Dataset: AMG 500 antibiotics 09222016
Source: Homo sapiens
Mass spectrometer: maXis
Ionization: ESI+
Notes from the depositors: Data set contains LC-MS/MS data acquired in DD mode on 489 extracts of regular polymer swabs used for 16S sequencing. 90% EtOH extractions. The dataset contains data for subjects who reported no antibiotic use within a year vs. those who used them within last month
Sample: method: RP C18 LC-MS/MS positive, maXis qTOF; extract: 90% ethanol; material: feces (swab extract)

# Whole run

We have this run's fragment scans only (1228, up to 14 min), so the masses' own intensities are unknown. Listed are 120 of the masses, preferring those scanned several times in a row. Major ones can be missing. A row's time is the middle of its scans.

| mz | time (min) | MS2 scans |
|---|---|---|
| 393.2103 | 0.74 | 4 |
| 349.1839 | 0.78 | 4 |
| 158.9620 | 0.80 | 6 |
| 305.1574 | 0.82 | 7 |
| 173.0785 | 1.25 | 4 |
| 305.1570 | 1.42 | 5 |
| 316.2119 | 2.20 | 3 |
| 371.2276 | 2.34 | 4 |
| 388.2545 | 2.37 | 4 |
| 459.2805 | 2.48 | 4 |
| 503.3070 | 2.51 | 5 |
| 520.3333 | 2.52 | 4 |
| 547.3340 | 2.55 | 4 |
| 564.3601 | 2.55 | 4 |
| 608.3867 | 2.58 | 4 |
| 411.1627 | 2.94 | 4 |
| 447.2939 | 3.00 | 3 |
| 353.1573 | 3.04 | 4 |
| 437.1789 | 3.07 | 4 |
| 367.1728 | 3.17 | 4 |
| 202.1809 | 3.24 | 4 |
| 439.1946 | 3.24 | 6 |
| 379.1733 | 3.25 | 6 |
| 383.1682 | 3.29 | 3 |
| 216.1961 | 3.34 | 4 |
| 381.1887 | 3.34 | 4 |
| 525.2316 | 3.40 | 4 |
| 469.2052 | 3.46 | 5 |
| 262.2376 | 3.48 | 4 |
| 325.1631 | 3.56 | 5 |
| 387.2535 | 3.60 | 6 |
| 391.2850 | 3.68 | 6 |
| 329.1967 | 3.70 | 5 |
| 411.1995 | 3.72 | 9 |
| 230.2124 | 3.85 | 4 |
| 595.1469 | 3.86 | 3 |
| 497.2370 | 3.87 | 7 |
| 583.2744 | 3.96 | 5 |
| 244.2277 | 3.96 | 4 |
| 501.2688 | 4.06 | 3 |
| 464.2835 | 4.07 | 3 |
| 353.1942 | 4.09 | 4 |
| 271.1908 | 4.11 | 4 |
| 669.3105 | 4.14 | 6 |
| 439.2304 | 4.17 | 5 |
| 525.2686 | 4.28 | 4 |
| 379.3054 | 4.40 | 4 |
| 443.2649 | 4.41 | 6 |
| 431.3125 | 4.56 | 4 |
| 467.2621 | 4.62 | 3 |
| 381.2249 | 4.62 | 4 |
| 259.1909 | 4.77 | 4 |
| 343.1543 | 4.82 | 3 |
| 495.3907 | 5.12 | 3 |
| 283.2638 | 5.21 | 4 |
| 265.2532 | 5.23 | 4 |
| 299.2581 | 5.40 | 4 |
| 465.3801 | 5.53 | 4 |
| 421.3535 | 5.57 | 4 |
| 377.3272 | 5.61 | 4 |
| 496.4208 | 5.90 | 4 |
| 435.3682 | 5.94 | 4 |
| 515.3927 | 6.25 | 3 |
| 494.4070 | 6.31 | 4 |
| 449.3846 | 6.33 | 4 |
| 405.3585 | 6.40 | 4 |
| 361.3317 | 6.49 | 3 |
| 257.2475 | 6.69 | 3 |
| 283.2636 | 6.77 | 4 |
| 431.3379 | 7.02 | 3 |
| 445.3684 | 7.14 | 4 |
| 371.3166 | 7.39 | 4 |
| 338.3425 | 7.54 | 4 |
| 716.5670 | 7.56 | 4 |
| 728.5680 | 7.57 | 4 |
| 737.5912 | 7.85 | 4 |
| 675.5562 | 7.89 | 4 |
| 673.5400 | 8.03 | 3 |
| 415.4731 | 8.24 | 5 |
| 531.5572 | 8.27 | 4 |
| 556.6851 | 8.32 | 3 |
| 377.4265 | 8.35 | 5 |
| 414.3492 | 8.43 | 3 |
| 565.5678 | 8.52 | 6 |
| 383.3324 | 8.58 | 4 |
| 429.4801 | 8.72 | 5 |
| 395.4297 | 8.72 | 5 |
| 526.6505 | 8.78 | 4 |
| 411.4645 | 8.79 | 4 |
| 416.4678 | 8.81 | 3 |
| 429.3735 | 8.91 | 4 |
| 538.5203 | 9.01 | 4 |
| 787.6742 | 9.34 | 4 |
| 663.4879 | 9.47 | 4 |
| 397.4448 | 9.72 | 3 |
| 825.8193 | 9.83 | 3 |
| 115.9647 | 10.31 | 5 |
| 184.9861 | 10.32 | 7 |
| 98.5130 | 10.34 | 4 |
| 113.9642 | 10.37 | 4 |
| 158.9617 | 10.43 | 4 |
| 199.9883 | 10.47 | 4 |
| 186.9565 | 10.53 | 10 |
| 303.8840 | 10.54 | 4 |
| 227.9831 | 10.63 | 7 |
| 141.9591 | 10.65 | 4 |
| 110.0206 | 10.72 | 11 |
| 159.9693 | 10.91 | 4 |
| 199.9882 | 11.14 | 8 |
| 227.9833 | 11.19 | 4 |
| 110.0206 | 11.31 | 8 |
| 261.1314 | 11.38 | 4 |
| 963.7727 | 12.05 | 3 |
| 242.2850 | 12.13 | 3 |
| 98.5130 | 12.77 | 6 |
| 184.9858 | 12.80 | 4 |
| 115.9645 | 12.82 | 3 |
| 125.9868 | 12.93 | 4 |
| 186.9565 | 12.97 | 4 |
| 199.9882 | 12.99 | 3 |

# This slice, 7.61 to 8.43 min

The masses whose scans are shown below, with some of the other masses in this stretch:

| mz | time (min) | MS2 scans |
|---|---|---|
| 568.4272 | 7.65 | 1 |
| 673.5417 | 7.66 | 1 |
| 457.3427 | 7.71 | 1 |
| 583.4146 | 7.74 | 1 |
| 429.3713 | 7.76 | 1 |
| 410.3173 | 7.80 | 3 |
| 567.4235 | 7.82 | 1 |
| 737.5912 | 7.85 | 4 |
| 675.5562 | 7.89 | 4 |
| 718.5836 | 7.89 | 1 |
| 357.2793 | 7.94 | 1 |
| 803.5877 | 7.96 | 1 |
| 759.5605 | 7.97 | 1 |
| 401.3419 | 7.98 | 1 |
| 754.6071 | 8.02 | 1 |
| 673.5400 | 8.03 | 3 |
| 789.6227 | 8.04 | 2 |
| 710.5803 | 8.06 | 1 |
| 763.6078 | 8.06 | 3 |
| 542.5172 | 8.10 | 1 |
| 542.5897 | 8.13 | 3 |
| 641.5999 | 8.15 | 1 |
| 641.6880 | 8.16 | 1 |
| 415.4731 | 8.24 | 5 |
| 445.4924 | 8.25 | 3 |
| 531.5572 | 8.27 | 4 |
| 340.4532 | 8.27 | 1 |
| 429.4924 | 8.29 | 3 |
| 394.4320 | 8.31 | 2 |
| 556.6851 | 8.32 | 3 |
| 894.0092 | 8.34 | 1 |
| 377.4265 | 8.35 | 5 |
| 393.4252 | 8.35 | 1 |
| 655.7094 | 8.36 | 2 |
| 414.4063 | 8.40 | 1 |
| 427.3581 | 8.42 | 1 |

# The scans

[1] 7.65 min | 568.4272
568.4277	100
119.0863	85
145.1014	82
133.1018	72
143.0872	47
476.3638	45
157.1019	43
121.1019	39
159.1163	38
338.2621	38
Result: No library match. Formula candidates: C36H59NO2P+, score 0.13. Low-mass fragments fit 157.1019 C12H13+, 145.1014 C11H13+, 133.1018 C10H13+, 121.1019 C9H13+, 119.0863 C9H11+.

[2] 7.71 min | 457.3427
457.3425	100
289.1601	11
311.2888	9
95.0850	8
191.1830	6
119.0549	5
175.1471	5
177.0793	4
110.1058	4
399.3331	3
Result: Best ion formula, uncertain: C24H51NaO4P+.

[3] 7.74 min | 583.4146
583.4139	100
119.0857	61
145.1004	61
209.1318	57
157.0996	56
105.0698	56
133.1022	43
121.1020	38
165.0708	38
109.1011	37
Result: Ion C40H55O3+, likely [M+H]+ of C40H54O3; structure open. A better scan would help confirm this. Confidence 0.75.
Structure candidates for C40H54O3 [M+H]+, most likely first: fritschiellaxanthin, CC(C=CC=C(C)C=CC1=C(C)C(=O)C(O)CC1(C)C)=CC=CC=C(C)C=CC=C(C)C=CC1C(C)=CC(O)CC1(C)C, p=4%; CC(C#CC1=C(C)CCCC1(C)C)=CC=CC(C)=CC=CC=C(C)C=CC=C(C)C=CC12OC1(C)CC(O)(O)CC2(C)C, p=3%; 7,8-Didehydrodeepoxysalmoxanthin/ Gobiusxanthin, CC(C#CC1=C(C)CC(O)CC1(C)C)=CC=CC(C)=CC=CC=C(C)C=CC=C(C)C=CC1(O)C(C)=CC(O)CC1(C)C, p=3%; other, p=90%
Annotated peaks: m/z 105.0698 C8H9+; m/z 109.1011 C8H13+; m/z 119.0857 C9H11+; m/z 121.1020 C9H13+; m/z 133.1022 C10H13+; m/z 165.0708 C13H9+; m/z 209.1318 C16H17+; m/z 583.4139 C40H55O3+ (precursor)

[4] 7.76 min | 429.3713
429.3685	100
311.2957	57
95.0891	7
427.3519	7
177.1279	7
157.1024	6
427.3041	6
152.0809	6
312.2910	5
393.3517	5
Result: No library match. Formula candidates: C29H49O2+, score 0.37. Low-mass fragments fit 157.1024 C12H13+.

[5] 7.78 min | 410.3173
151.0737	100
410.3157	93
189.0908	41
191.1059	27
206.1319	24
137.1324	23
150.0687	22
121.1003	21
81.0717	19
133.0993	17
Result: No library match. No formula scored well. Low-mass fragments fit 137.1324 C10H17+.

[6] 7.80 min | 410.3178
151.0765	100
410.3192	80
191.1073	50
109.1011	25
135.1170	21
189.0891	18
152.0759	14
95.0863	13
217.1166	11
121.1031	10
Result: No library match. No formula scored well. Low-mass fragments fit 135.1170 C10H15+, 109.1011 C8H13+, 95.0863 C7H11+.

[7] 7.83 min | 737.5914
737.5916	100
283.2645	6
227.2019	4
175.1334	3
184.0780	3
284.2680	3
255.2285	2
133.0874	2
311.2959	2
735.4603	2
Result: Best ion formula, uncertain: C44H81O8+.

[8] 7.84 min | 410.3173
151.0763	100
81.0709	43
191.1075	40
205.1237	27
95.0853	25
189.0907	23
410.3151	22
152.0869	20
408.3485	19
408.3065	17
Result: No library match. No formula scored well. Low-mass fragments fit 95.0853 C7H11+, 81.0709 C6H9+.

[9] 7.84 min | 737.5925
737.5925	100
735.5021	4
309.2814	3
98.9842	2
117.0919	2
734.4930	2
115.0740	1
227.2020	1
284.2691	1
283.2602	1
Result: Best ion formula, uncertain: C44H81O8+. A better scan would help confirm this.

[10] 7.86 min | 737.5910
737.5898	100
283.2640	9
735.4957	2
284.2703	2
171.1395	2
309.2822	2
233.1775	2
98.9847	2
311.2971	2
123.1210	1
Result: Best ion formula, uncertain: C44H81O8+. A better scan would help confirm this.

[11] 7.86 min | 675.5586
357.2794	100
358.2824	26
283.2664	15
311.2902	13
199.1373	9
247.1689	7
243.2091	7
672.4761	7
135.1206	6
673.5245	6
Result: Best ion formula, uncertain: C42H75O6+. A better scan would help confirm this. Confidence 0.75.
Annotated peaks: m/z 247.1689 C16H23O2+; m/z 357.2794 C24H37O2+

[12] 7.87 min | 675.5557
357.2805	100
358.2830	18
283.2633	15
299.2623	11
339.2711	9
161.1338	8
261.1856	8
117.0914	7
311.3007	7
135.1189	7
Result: Best ion formula, uncertain: C42H75O6+. A better scan would help confirm this. Confidence 0.80.
Annotated peaks: m/z 117.0914 C6H13O2+; m/z 161.1338 C12H17+; m/z 261.1856 C17H25O2+; m/z 283.2633 C18H35O2+; m/z 339.2711 C24H35O+; m/z 357.2805 C24H37O2+

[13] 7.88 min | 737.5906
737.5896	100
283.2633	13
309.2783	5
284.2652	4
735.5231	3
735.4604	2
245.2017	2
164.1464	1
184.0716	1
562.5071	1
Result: Best ion formula, uncertain: C44H81O8+. A better scan would help confirm this. Confidence 0.80.
Annotated peaks: m/z 283.2633 C18H35O2+; m/z 309.2783 C20H37O2+; m/z 737.5896 C44H81O8+ (precursor)

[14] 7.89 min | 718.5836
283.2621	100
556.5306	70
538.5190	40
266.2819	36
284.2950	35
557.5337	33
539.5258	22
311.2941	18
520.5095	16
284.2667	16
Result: Likely the lipid HexCer 34:0;O3 (C40H79NO9, [M+H]+). Confidence 0.82.
Annotated peaks: m/z 283.2621 C18H35O2+; m/z 284.2950 C18H38NO+; m/z 311.2941 C20H39O2+; m/z 520.5095 C34H66NO2+; m/z 538.5190 C34H68NO3+; m/z 556.5306 C34H70NO4+

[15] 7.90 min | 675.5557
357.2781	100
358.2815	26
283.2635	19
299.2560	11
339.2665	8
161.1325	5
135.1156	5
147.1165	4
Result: Ion C42H75O6+, likely [M+H]+ of C42H74O6; structure open. Confidence 0.88. Likely class: Steroids and steroid derivatives.
Structure candidates for C42H74O6 [M+H]+, most likely first: CCCCCCC(O)CCCCCCCCCCC(=O)OC1CCC2(C)C(CCC3C2CC(O)C2(C)C(C(C)CCC(=O)O)CCC32)C1 (in silico), p=8%; CCCCCCC(O)CCCCCCCCCCC(=O)OC1CCC2(C)C(C1)CC(O)C1C2CCC2(C)C(C(C)CCC(=O)O)CCC12 (in silico), p=6%; other, p=86%
Annotated peaks: m/z 147.1165 C11H15+; m/z 161.1325 C12H17+; m/z 283.2635 C18H35O2+; m/z 357.2781 C24H37O2+

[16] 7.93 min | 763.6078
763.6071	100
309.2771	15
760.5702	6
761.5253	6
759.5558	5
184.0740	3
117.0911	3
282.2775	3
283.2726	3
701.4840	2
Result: Best ion formula, uncertain: C44H84NaO8+. A better scan would help confirm this.

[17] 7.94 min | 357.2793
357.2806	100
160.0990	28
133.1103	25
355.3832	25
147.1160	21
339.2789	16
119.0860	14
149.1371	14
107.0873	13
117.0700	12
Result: Best ion formula, uncertain: C24H37O2+. Possibly formed in the source.

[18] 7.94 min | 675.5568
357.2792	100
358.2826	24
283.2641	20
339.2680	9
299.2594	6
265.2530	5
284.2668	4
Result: Ion formula C42H75O6+; adduct and structure open. Confidence 0.90. Likely class: Steroids and steroid derivatives.
Annotated peaks: m/z 265.2530 C18H33O+; m/z 283.2641 C18H35O2+; m/z 299.2594 C18H35O3+; m/z 339.2680 C24H35O+; m/z 357.2792 C24H37O2+

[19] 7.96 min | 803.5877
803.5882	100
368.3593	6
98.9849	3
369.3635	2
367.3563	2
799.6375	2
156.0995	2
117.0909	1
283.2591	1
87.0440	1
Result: Best ion formula, uncertain: C42H84NaO12+. This ion alone may not settle the call.

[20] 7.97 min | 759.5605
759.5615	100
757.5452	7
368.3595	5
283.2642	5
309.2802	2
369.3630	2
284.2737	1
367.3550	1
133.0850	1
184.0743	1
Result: Ion formula C40H80NaO11+; adduct and structure open. This ion alone may not settle the call.

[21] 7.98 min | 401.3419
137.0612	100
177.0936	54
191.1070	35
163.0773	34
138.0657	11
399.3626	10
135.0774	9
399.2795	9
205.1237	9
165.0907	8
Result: Ion formula C27H45O2+; adduct and structure open. A better scan would help confirm this.

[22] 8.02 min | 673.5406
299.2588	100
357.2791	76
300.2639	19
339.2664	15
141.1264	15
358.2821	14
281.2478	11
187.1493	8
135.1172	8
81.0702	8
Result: [M+H]+ of C42H72O6; a weak lead is CCCCCCCCC=CCCCCCCCC(=O)OC1CCC2(C)C(C1)CC(O)C1C2CC(O)C2(C)C(C(C)CCC(=O)O)CCC12 or something close to it. Confidence 0.58.
Annotated peaks: m/z 81.0702 C6H9+; m/z 135.1172 C10H15+; m/z 187.1493 C14H19+; m/z 281.2478 C18H33O2+; m/z 299.2588 C18H35O3+; m/z 357.2791 C24H37O2+

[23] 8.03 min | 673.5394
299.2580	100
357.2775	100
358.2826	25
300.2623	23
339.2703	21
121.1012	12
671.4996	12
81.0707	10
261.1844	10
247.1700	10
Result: [M+H]+ of C42H72O6; a weak lead is CCCCCCCCC=CCCCCCCCC(=O)OC1CCC2(C)C(C1)CC(O)C1C2CC(O)C2(C)C(C(C)CCC(=O)O)CCC12 or something close to it. Confidence 0.56.
Annotated peaks: m/z 81.0707 C6H9+; m/z 121.1012 C9H13+; m/z 247.1700 C16H23O2+; m/z 261.1844 C17H25O2+; m/z 299.2580 C18H35O3+; m/z 339.2703 C24H35O+; m/z 357.2775 C24H37O2+

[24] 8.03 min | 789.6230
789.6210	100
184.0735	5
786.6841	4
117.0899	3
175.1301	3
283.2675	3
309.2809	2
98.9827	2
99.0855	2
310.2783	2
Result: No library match. No formula scored well.

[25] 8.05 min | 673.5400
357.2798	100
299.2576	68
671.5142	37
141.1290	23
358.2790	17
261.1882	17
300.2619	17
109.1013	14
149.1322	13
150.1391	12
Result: Best ion formula, uncertain: C42H73O6+. Confidence 0.61.
Annotated peaks: m/z 109.1013 C8H13+; m/z 149.1322 C11H17+; m/z 299.2576 C18H35O3+; m/z 357.2798 C24H37O2+

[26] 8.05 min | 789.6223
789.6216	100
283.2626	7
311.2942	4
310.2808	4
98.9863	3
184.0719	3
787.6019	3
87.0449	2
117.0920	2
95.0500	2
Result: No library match. No formula scored well. Low-mass fragments fit 117.0920 C6H13O2+, 95.0500 C6H7O+, 87.0449 C4H7O2+.

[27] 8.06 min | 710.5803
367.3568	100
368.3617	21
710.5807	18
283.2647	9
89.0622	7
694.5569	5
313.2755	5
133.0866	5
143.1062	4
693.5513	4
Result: [M+NH4]+ of C38H76O10; a weak lead is CCCCCCCCCCCCCCCCCCCCCC(=O)OCCOCCOCCOCCOCCOCCOCCOCCO or something close to it. Confidence 0.66. Likely class: Fatty Acyls.
Annotated peaks: m/z 143.1062 C8H15O2+; m/z 283.2647 C18H35O2+; m/z 313.2755 C19H37O3+; m/z 367.3568 C24H47O2+; m/z 693.5513 C38H77O10+ (NH3 lost); m/z 710.5807 C38H80NO10+ (precursor)

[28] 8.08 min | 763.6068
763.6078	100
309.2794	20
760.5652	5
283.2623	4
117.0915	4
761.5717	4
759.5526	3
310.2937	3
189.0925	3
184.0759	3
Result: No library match. No formula scored well.

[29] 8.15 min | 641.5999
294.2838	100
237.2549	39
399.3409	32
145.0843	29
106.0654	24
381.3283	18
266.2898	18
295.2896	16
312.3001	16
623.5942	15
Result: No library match. No formula scored well. Low-mass fragments fit 106.0654 C7H8N+.

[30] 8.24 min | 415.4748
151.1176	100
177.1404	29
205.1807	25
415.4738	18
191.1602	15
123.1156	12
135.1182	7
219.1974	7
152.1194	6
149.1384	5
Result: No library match. No formula scored well. Low-mass fragments fit 135.1182 C10H15+.

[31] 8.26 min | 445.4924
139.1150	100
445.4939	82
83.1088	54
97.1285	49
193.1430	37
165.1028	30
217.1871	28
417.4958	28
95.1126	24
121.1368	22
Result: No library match. No formula scored well.

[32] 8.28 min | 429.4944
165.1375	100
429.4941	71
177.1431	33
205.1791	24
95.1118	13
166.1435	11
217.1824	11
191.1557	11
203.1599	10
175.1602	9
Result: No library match. No formula scored well.

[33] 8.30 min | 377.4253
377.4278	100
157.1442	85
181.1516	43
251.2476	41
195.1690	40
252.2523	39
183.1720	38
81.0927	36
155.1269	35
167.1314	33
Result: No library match. No formula scored well. Low-mass fragments fit 157.1442 C7H17N4+.

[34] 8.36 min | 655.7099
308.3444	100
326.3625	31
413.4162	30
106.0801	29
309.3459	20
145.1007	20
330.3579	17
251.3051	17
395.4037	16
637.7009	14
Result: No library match. No formula scored well. Losses from the precursor: H2O to 637.7009.

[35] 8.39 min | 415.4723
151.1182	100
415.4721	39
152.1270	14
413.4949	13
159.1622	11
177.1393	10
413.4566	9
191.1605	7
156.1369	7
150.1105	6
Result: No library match. No formula scored well.

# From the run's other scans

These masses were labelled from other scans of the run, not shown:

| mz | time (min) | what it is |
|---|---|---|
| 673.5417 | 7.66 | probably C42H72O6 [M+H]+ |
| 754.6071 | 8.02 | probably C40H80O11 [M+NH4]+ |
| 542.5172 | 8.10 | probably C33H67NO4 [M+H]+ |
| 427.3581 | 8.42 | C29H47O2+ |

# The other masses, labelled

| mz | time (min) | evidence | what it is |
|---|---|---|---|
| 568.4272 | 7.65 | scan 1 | unlabelled |
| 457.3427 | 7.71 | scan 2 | tentatively C24H51NaO4P+ |
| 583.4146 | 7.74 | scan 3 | probably C40H54O3 [M+H]+ |
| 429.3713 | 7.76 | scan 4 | unlabelled |
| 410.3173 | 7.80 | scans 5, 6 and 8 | unlabelled |
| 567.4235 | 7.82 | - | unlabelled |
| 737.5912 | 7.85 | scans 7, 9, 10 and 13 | tentatively C44H81O8+ |
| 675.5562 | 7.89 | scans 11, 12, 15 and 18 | probably C42H74O6 [M+H]+ |
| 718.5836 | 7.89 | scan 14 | likely HexCer 34:0;O3, C40H79NO9 [M+H]+ |
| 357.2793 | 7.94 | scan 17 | tentatively C24H37O2+ |
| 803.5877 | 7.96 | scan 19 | tentatively C42H84NaO12+ |
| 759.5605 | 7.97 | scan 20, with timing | probably [M+Na]+ of the molecule that gives 754.6071 (C40H80O11) |
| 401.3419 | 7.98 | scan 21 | probably C27H45O2+ |
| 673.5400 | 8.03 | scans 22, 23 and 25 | tentatively CCCCCCCCC=CCCCCCCCC(=O)OC1CCC2(C)C(C1)CC(O)C1C2CC(O)C2(C)C(C(C)CCC(=O)O)CCC12 or an isomer, C42H72O6 [M+H]+ |
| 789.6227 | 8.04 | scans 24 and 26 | unlabelled |
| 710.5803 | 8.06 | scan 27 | tentatively CCCCCCCCCCCCCCCCCCCCCC(=O)OCCOCCOCCOCCOCCOCCOCCOCCO or an isomer, C38H76O10 [M+NH4]+, usually a lab contaminant |
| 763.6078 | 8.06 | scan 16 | tentatively C44H84NaO8+ |
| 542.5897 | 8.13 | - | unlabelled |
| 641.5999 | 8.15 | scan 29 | unlabelled |
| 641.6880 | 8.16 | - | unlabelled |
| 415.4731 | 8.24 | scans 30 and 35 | unlabelled |
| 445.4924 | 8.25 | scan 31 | unlabelled |
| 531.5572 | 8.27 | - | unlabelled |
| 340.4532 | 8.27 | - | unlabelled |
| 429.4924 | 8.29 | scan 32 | unlabelled |
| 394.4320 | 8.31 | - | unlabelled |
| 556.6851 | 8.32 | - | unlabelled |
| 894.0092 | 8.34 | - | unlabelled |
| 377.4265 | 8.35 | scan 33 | unlabelled |
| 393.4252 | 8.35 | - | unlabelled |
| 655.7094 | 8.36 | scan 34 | unlabelled |
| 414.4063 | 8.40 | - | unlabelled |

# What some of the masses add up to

- At 8.02 min, 2 masses probably come from one molecule, C40H80O11: 754.6071 [M+NH4]+ and 759.5605 [M+Na]+.